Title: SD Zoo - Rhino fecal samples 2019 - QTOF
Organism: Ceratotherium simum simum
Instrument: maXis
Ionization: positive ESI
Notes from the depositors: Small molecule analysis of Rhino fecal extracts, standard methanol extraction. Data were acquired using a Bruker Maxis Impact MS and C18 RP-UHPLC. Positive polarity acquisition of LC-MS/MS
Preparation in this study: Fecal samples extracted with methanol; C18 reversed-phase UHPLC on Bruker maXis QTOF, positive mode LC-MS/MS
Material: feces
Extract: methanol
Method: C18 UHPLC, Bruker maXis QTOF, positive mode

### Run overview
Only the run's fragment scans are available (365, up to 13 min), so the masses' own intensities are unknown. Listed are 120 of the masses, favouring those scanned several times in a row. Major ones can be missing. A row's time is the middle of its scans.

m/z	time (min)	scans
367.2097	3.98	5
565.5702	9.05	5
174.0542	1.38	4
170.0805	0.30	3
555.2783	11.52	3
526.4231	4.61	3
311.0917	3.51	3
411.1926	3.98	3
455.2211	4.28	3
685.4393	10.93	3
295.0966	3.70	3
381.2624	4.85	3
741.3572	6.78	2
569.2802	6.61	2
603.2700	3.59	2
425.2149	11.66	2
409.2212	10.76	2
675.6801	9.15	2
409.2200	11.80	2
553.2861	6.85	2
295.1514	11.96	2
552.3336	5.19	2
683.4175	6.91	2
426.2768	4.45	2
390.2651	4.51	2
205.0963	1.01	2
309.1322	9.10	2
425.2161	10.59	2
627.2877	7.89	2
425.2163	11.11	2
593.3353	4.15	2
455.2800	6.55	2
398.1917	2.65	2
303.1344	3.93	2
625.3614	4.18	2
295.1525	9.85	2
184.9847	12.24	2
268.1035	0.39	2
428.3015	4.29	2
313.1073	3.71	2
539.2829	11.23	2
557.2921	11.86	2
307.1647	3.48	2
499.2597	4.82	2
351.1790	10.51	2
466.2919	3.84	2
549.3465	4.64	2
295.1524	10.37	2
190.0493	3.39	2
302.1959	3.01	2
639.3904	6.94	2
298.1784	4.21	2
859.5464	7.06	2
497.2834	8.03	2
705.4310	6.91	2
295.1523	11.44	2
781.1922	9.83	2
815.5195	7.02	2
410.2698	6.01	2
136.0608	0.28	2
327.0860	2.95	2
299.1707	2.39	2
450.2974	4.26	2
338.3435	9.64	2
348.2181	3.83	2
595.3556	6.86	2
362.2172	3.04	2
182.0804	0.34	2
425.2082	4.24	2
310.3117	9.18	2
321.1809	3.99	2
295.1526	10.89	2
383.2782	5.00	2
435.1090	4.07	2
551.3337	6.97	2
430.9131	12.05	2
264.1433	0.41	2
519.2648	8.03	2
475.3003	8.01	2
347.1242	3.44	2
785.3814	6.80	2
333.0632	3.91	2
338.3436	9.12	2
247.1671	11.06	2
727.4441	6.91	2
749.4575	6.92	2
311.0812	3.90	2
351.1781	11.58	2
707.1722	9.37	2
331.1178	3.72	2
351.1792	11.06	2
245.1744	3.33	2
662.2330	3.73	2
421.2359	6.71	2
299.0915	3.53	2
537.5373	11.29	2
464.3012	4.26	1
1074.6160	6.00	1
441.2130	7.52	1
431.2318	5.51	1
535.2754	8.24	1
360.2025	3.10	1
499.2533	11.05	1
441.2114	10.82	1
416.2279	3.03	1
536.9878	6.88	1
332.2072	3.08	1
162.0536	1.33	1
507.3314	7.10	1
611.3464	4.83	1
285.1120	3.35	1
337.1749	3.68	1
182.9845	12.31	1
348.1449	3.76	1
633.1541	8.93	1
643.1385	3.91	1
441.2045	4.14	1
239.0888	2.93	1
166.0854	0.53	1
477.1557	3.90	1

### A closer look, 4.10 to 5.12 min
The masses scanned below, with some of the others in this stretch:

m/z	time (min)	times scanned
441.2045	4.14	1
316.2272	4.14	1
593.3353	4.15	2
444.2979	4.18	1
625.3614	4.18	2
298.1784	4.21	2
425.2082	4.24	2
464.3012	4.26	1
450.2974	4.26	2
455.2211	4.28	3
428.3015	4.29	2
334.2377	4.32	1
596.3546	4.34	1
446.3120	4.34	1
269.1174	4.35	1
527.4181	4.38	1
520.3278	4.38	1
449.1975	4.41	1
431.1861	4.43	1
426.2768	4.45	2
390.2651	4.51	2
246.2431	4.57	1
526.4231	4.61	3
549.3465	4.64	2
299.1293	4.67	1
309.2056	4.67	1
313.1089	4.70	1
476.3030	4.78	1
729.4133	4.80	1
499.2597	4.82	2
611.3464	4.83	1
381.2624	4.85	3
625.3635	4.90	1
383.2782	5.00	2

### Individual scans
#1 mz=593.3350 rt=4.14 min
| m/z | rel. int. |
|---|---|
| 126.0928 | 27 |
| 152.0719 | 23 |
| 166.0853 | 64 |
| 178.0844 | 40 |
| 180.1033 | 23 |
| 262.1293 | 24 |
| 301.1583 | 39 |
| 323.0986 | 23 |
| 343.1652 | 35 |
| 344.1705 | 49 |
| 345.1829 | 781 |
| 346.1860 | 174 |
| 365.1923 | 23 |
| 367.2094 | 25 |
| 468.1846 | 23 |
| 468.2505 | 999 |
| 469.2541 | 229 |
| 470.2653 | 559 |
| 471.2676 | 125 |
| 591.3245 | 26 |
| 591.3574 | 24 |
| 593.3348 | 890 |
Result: Tentatively Urobilinogen, CCC1=C(C)C(Cc2[nH]c(Cc3[nH]c(CC4NC(=O)C(C)=C4CC)c(C)c3CCC(=O)O)c(CCC(=O)O)c2C)NC1=O (C33H44N4O6, [M+H]+). Class: Tetrapyrroles and derivatives.
Peaks: 166.0853: C9H12NO2+; 593.3348: C33H45N4O6+ precursor
Possible structures for C33H44N4O6 [M+H]+ (probability): Urobilinogen, CCC1=C(C)C(Cc2[nH]c(Cc3[nH]c(CC4NC(=O)C(C)=C4CC)c(C)c3CCC(=O)O)c(CCC(=O)O)c2C)NC1=O 58%; CCC=C(C)C(Cc1[nH]c(C=C2N=C(CC3NC(=O)C(C)=C3CC)C(C)=C2CCC(=O)O)c(CCC(=O)O)c1C)NC=O 4%; CCC1=C(C)C(Cc2[nH]c(Cc3[nH]c(CC4NC(=O)C(CC)=C4C)c(C)c3CCC(=O)O)c(CCC(=O)O)c2C)NC1=O 4%; other 34%

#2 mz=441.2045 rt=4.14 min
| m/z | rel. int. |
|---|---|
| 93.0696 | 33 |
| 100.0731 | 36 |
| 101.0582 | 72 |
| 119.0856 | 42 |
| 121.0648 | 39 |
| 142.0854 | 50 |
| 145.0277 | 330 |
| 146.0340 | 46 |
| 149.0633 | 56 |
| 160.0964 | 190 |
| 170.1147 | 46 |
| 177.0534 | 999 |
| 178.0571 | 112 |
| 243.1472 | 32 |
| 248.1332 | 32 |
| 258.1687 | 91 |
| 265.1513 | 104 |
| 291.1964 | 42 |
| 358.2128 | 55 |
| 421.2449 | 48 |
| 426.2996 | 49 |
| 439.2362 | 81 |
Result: Tentatively Diferuloyl putrescine, COc1cc(C=CC(=O)NCCCCNC(=O)C=Cc2ccc(O)c(OC)c2)ccc1O (C24H28N2O6, [M+H]+).
Peaks: 101.0582: C5H9O2+; 119.0856: C9H11+; 142.0854: C7H12NO2+; 145.0277: C9H5O2+; 160.0964: C7H14NO3+; 177.0534: C10H9O3+
Possible structures for C24H28N2O6 [M+H]+ (probability): Diferuloyl putrescine, COc1cc(C=CC(=O)NCCCCNC(=O)C=Cc2ccc(O)c(OC)c2)ccc1O 55%; COc1cc(C=CC(=O)N(CCCCN)C(=O)C=Cc2ccc(O)c(OC)c2)ccc1O 6%; other 39%

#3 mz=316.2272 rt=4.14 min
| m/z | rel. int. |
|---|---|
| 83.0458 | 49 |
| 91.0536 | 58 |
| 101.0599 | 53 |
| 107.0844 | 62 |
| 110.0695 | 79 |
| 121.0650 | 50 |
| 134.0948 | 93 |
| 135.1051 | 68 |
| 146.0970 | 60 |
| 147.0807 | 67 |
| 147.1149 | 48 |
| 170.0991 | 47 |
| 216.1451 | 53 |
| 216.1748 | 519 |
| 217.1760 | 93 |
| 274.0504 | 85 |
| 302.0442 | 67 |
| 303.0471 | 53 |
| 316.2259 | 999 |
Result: Tentative composition C20H30NO2+. This scan alone may not settle the call.
Peaks: 91.0536: C7H7+; 101.0599: C5H9O2+; 107.0844: C8H11+; 121.0650: C8H9O+; 134.0948: C9H12N+; 146.0970: C10H12N+; 147.0807: C10H11O+; 147.1149: C11H15+; 216.1748: C15H22N+; 316.2259: C20H30NO2+ precursor

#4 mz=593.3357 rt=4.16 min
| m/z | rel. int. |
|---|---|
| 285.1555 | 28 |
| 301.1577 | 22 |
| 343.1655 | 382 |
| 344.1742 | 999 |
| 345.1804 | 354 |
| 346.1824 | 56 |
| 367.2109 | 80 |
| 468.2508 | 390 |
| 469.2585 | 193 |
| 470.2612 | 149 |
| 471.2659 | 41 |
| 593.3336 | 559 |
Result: C33H45N4O6+; most likely C33H44N4O6 as [M+H]+. No structure assigned. Class: Tetrapyrroles and derivatives.
Peaks: 344.1742: C22H22N3O+; 469.2585: C28H37O6+; 470.2612: C26H36N3O5+; 593.3336: C33H45N4O6+ precursor
Possible structures for C33H44N4O6 [M+H]+ (probability): CCC1=C(C)C(=O)NC1CC1=NC(=Cc2[nH]c(CC3NC(=O)C(CC)C3C)c(C)c2CCC(=O)O)C(CCC(=O)O)=C1C (in silico) 12%; CCC=C(C)C(Cc1[nH]c(C=C2N=C(CC3NC(=O)C(C)=C3CC)C(C)=C2CCC(=O)O)c(CCC(=O)O)c1C)NC=O 4%; other 84%

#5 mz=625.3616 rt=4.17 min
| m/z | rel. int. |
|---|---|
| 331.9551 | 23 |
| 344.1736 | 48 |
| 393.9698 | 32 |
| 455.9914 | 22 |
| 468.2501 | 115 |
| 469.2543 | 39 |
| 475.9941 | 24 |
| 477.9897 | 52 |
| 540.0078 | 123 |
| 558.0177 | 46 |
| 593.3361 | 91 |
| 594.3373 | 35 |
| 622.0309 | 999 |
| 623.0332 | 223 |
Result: Composition C34H49N4O7+; not identified further. This scan alone may not settle the call. Much of the strong signal is not assigned to this ion.

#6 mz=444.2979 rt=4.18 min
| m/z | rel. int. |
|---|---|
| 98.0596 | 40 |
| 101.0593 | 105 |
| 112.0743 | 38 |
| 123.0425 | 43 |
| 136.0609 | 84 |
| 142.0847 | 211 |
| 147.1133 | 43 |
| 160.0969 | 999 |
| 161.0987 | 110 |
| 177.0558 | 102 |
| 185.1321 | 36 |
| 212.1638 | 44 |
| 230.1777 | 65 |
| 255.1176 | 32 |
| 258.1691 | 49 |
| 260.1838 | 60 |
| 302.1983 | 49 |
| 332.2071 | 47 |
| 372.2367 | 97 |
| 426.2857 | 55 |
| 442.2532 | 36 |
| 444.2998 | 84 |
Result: Tentative composition C23H42NO7+. This scan alone may not settle the call.
Peaks: 101.0593: C5H9O2+; 123.0425: C7H7O2+; 136.0609: C4H10NO4+; 142.0847: C7H12NO2+; 160.0969: C7H14NO3+; 177.0558: C10H9O3+; 212.1638: C12H22NO2+; 258.1691: C13H24NO4+; 260.1838: C13H26NO4+; 302.1983: C15H28NO5+; 332.2071: C16H30NO6+; 372.2367: C19H34NO6+; 426.2857: C23H40NO6+

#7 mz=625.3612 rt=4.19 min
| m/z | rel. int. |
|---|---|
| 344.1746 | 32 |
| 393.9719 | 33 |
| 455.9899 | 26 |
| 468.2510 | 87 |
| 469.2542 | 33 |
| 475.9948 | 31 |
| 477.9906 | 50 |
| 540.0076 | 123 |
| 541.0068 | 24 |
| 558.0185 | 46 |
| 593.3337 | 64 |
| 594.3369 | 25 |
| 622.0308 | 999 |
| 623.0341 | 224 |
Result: Composition C34H49N4O7+; not identified further. This scan alone may not settle the call. Much of the strong signal is not assigned to this ion.

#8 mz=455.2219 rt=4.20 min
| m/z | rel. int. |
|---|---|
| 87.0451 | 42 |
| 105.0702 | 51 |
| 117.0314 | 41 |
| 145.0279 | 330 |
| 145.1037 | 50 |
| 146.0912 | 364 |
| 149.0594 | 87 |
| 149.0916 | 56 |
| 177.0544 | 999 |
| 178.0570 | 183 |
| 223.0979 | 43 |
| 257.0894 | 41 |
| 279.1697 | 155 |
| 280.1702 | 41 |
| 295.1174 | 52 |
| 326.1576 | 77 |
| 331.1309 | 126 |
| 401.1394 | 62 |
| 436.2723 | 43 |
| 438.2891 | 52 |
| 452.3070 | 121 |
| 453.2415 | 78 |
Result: C25H31N2O6+; most likely C25H30N2O6 as [M+H]+. No structure assigned. This scan alone may not settle the call.
Peaks: 87.0451: C4H7O2+; 105.0702: C8H9+; 117.0314: C8H5O+; 145.0279: C9H5O2+; 149.0594: C9H9O2+; 149.0916: C5H13N2O3+; 177.0544: C10H9O3+; 257.0894: C14H13N2O3+; 279.1697: C15H23N2O3+; 295.1174: C15H19O6+; 326.1576: C16H24NO6+
Possible structures for C25H30N2O6 [M+H]+ (probability): COc1cc(C=CC(=O)NCCCCCNC(=O)C=Cc2ccc(O)c(OC)c2)ccc1O (in silico) 17%; other 83%

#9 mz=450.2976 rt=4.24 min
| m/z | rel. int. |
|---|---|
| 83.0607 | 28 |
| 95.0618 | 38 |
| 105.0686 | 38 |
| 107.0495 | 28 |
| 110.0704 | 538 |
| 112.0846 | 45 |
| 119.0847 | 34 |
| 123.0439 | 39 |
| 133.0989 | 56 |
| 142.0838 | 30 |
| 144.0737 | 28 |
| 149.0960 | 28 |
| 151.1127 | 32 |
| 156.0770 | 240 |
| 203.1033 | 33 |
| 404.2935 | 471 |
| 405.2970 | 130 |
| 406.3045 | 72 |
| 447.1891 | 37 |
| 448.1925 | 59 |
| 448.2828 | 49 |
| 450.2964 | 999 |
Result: Tentative composition C24H40N3O5+. This scan alone may not settle the call.
Peaks: 83.0607: C4H7N2+; 95.0618: C5H7N2+; 105.0686: C8H9+; 107.0495: C7H7O+; 110.0704: C5H8N3+; 119.0847: C9H11+; 123.0439: C7H7O2+; 133.0989: C10H13+; 149.0960: C10H13O+; 151.1127: C10H15O+; 156.0770: C6H10N3O2+; 203.1033: C8H15N2O4+; 404.2935: C23H38N3O3+; 406.3045: C23H40N3O3+; 450.2964: C24H40N3O5+ precursor

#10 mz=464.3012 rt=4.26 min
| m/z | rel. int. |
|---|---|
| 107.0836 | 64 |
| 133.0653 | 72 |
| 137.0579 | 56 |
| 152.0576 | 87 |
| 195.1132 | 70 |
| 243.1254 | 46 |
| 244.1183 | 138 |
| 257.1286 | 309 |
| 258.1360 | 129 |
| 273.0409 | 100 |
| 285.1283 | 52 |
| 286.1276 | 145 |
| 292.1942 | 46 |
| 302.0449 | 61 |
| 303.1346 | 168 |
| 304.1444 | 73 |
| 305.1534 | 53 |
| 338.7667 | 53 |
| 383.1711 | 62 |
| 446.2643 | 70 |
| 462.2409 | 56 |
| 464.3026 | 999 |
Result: Tentative composition C26H42NO6+. This scan alone may not settle the call.

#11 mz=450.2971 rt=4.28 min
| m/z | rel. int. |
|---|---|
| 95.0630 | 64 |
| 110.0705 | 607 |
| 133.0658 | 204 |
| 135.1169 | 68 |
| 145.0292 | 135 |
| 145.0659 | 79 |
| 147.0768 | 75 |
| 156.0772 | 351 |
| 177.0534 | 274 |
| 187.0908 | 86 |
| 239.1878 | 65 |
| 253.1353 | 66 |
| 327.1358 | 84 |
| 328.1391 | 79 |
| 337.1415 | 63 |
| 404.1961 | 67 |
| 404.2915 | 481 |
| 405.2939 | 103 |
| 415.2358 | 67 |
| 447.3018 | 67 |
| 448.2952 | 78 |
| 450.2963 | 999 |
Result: Tentative composition C24H40N3O5+. This scan alone may not settle the call.
Peaks: 110.0705: C5H8N3+; 133.0658: C9H9O+; 135.1169: C10H15+; 145.0292: C9H5O2+; 145.0659: C10H9O+; 147.0768: C5H11N2O3+; 156.0772: C6H10N3O2+; 177.0534: C10H9O3+; 404.2915: C23H38N3O3+; 450.2963: C24H40N3O5+ precursor

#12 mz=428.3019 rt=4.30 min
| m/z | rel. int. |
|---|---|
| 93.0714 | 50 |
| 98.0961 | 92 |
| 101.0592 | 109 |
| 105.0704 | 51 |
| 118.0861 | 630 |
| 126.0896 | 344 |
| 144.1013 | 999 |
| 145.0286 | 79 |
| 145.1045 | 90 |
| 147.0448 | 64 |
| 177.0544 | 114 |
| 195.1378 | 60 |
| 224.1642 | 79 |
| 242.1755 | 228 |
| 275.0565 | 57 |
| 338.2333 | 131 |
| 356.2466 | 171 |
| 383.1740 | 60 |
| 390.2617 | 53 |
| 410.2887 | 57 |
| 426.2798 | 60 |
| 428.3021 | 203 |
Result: Tentative composition C23H42NO6+.
Peaks: 93.0714: C7H9+; 98.0961: C6H12N+; 101.0592: C5H9O2+; 105.0704: C8H9+; 118.0861: C5H12NO2+; 126.0896: C7H12NO+; 144.1013: C7H14NO2+; 145.0286: C9H5O2+; 147.0448: C9H7O2+; 177.0544: C10H9O3+; 195.1378: C12H19O2+; 224.1642: C13H22NO2+; 242.1755: C13H24NO3+; 338.2333: C19H32NO4+; 410.2887: C23H40NO5+; 428.3021: C23H42NO6+ precursor

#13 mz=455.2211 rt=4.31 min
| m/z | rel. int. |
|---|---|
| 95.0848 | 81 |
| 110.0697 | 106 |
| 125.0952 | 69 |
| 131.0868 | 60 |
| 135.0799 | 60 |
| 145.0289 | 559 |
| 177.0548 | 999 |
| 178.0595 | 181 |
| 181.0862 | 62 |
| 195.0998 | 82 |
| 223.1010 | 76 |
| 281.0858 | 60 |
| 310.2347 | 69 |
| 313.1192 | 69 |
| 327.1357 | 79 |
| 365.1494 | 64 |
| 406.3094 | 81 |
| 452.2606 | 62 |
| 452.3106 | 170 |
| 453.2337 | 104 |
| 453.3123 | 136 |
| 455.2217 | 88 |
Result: C25H31N2O6+; most likely C25H30N2O6 as [M+H]+. No structure assigned. Class: Cinnamic acids and derivatives. This scan alone may not settle the call.
Peaks: 95.0848: C7H11+; 125.0952: C8H13O+; 131.0868: C10H11+; 135.0799: C9H11O+; 145.0289: C9H5O2+; 177.0548: C10H9O3+; 181.0862: C10H13O3+; 195.0998: C11H15O3+; 365.1494: C21H21N2O4+
Possible structures for C25H30N2O6 [M+H]+ (probability): COc1cc(C=CC(=O)NCCCCCNC(=O)C=Cc2ccc(O)c(OC)c2)ccc1O (in silico) 19%; other 81%

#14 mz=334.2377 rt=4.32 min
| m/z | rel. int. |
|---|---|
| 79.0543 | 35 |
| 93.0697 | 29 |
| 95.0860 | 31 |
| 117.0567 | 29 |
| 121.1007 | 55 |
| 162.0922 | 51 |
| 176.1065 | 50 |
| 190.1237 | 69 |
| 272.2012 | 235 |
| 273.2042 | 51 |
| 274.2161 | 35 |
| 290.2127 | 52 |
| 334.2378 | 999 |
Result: C20H32NO3+; most likely C20H31NO3 as [M+H]+. No structure assigned.
Peaks: 79.0543: C6H7+; 93.0697: C7H9+; 95.0860: C7H11+; 121.1007: C9H13+; 162.0922: C10H12NO+; 176.1065: C11H14NO+; 190.1237: C12H16NO+; 272.2012: C18H26NO+; 274.2161: C18H28NO+; 290.2127: C18H28NO2+; 334.2378: C20H32NO3+ precursor

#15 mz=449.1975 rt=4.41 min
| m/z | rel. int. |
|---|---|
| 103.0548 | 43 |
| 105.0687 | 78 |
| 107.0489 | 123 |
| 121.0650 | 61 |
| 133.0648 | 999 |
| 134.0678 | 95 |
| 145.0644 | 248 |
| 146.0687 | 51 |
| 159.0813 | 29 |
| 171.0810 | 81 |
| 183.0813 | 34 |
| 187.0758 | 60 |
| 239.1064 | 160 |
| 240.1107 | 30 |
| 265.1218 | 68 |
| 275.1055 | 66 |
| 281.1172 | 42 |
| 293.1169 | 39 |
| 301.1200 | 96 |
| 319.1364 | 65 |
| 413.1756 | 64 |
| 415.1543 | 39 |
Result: C27H29O6+; most likely C27H28O6 as [M+H]+. No structure assigned.
Peaks: 103.0548: C8H7+; 105.0687: C8H9+; 107.0489: C7H7O+; 121.0650: C8H9O+; 133.0648: C9H9O+; 145.0644: C10H9O+; 171.0810: C12H11O+; 187.0758: C12H11O2+; 239.1064: C16H15O2+; 265.1218: C18H17O2+; 275.1055: C19H15O2+; 281.1172: C18H17O3+; 301.1200: C21H17O2+; 413.1756: C27H25O4+

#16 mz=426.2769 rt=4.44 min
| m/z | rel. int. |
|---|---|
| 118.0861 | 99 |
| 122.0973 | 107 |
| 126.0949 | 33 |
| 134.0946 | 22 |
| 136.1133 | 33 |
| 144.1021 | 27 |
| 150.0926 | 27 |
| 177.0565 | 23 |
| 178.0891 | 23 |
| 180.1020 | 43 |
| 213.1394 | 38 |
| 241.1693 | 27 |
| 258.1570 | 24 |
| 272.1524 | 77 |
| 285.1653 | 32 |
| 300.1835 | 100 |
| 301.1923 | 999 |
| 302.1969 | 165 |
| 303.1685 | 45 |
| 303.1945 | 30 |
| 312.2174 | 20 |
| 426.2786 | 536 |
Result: Tentative composition C25H36N3O3+.
Peaks: 118.0861: C5H12NO2+; 122.0973: C8H12N+; 180.1020: C10H14NO2+; 303.1685: C17H23N2O3+; 426.2786: C25H36N3O3+ precursor

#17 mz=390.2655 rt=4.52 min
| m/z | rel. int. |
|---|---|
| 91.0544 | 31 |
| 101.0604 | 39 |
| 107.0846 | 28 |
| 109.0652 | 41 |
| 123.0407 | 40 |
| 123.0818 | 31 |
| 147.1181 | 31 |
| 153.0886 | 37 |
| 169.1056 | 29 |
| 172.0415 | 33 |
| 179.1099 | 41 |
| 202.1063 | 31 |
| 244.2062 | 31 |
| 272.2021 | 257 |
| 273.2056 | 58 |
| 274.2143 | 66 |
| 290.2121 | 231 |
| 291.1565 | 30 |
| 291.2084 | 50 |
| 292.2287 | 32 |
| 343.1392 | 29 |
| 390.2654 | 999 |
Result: Tentative composition C23H36NO4+. This scan alone may not settle the call.
Peaks: 91.0544: C7H7+; 101.0604: C5H9O2+; 107.0846: C8H11+; 109.0652: C7H9O+; 123.0818: C8H11O+; 147.1181: C11H15+; 153.0886: C9H13O2+; 202.1063: C9H16NO4+; 244.2062: C17H26N+; 272.2021: C18H26NO+; 274.2143: C18H28NO+; 290.2121: C18H28NO2+; 291.1565: C17H23O4+; 291.2084: C22H27+; 292.2287: C18H30NO2+; 390.2654: C23H36NO4+ precursor

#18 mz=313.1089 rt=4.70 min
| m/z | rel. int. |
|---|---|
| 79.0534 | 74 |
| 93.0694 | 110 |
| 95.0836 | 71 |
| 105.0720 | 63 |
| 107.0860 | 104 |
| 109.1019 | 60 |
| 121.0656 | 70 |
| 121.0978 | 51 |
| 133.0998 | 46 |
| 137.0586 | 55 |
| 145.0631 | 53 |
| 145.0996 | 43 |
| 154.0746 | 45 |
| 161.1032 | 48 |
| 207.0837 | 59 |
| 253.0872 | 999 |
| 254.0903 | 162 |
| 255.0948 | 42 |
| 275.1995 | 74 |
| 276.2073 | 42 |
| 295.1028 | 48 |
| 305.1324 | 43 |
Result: Tentative composition C18H17O5+.
Peaks: 79.0534: C6H7+; 93.0694: C7H9+; 95.0836: C7H11+; 107.0860: C8H11+; 121.0656: C8H9O+; 133.0998: C10H13+; 137.0586: C8H9O2+; 145.0631: C10H9O+; 145.0996: C11H13+; 253.0872: C16H13O3+

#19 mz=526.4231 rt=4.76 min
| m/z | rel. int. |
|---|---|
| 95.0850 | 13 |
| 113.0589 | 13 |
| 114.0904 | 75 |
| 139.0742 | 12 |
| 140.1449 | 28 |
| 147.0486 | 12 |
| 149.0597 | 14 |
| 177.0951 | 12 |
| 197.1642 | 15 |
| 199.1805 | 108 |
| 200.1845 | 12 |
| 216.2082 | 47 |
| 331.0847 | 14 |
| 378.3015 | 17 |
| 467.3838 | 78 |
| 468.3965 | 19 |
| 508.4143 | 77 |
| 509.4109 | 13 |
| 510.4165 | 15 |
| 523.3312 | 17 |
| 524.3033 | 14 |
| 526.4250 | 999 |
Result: Tentative composition C29H56N3O5+. This scan alone may not settle the call.
Peaks: 95.0850: C7H11+; 113.0589: C6H9O2+; 114.0904: C6H12NO+; 139.0742: C8H11O2+; 149.0597: C9H9O2+; 197.1642: C11H21N2O+; 199.1805: C11H23N2O+; 467.3838: C27H51N2O4+; 508.4143: C29H54N3O4+; 526.4250: C29H56N3O5+ precursor

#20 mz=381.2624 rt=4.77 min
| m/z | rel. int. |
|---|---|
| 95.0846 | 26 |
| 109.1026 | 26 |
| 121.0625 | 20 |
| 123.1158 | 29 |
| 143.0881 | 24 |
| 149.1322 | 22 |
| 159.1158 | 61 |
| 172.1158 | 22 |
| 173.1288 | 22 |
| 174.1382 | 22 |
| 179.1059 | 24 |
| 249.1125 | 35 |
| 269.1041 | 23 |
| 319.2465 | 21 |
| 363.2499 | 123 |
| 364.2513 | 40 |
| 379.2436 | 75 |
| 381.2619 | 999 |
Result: Tentative composition C20H38NaO5+. This scan alone may not settle the call.
Peaks: 109.1026: C8H13+; 149.1322: C11H17+; 159.1158: C12H15+; 179.1059: C11H15O2+; 319.2465: C17H35O5+; 363.2499: C20H36NaO4+; 381.2619: C20H38NaO5+ precursor

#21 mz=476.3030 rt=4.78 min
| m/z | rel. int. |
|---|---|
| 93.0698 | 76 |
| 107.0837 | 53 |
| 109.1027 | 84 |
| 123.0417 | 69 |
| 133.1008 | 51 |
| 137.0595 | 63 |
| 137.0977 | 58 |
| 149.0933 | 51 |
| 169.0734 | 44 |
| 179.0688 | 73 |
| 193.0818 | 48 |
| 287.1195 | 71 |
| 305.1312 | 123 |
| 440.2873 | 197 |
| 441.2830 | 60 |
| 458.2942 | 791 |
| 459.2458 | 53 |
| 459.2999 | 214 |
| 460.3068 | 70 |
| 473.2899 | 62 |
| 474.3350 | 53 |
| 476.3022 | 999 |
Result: Tentative composition C27H42NO6+.

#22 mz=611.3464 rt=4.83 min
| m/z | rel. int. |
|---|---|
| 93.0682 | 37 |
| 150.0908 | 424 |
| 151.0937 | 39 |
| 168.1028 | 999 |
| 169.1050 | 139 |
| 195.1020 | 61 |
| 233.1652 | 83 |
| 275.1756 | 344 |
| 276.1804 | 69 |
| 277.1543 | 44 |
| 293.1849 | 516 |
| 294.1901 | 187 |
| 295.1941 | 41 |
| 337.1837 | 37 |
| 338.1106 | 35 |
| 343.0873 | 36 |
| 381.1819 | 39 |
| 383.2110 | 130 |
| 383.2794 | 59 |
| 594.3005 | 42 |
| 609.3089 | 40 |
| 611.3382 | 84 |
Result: C33H47N4O7+; most likely C33H46N4O7 as [M+H]+. No structure assigned. Class: Tetrapyrroles and derivatives.
Peaks: 150.0908: C9H12NO+; 168.1028: C9H14NO2+; 195.1020: C11H15O3+; 233.1652: C14H21N2O+; 277.1543: C15H21N2O3+; 293.1849: C16H25N2O3+; 611.3382: C33H47N4O7+ precursor

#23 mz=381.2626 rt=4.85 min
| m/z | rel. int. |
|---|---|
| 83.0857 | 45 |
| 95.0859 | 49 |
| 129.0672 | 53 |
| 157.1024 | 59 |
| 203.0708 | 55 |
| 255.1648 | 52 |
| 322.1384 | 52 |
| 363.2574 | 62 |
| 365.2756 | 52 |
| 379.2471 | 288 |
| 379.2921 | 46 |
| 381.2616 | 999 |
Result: Tentative composition C20H38NaO5+. This scan alone may not settle the call.

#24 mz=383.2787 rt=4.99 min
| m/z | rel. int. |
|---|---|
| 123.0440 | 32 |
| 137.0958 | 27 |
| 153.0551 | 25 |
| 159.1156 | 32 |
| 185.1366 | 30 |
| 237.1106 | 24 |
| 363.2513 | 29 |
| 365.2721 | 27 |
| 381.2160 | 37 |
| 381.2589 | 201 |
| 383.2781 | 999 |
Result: Tentative composition C22H39O5+. This scan alone may not settle the call.

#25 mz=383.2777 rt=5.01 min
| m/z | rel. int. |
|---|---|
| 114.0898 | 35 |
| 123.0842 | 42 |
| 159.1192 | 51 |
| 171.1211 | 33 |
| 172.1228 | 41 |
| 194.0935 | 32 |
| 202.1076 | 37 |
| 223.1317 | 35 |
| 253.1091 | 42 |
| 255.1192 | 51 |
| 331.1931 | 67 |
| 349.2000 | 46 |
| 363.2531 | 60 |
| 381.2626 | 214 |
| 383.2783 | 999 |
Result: Tentative composition C22H39O5+. This scan alone may not settle the call.

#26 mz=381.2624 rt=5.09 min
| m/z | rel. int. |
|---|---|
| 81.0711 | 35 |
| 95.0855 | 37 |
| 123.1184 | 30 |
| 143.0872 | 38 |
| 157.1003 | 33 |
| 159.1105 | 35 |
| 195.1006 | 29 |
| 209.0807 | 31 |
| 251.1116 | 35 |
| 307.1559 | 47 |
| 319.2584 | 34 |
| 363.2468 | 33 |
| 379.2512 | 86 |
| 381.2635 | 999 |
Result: Tentative composition C20H38NaO5+. This scan alone may not settle the call.

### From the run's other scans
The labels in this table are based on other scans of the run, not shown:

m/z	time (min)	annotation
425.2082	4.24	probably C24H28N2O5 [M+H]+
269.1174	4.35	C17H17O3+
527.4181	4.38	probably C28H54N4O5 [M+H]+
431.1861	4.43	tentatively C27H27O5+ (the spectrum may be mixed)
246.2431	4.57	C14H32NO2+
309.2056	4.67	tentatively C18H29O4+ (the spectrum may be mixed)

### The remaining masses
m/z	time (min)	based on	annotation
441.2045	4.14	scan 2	tentatively Diferuloyl putrescine, C24H28N2O6 [M+H]+
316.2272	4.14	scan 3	tentatively C20H30NO2+
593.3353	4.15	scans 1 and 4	tentatively Urobilinogen, C33H44N4O6 [M+H]+
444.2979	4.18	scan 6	tentatively C23H42NO7+
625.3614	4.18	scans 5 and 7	probably C34H49N4O7+ (the spectrum may be mixed)
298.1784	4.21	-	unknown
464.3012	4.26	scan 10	tentatively C26H42NO6+
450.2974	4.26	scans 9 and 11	tentatively C24H40N3O5+
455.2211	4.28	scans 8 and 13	probably C25H30N2O6 [M+H]+
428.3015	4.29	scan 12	tentatively C23H42NO6+
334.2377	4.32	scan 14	probably C20H31NO3 [M+H]+
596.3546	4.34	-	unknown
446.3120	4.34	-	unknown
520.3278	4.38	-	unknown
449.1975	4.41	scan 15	probably C27H28O6 [M+H]+
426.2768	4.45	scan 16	tentatively C25H36N3O3+
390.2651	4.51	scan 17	tentatively C23H36NO4+
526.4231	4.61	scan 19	tentatively C29H56N3O5+
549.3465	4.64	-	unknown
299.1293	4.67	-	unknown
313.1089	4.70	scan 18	tentatively C18H17O5+
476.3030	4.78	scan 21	tentatively C27H42NO6+
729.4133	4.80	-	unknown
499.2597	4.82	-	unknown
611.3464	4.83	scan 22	probably C33H46N4O7 [M+H]+
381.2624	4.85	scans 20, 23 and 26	tentatively C20H38NaO5+
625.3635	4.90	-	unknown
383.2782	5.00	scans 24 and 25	tentatively C22H39O5+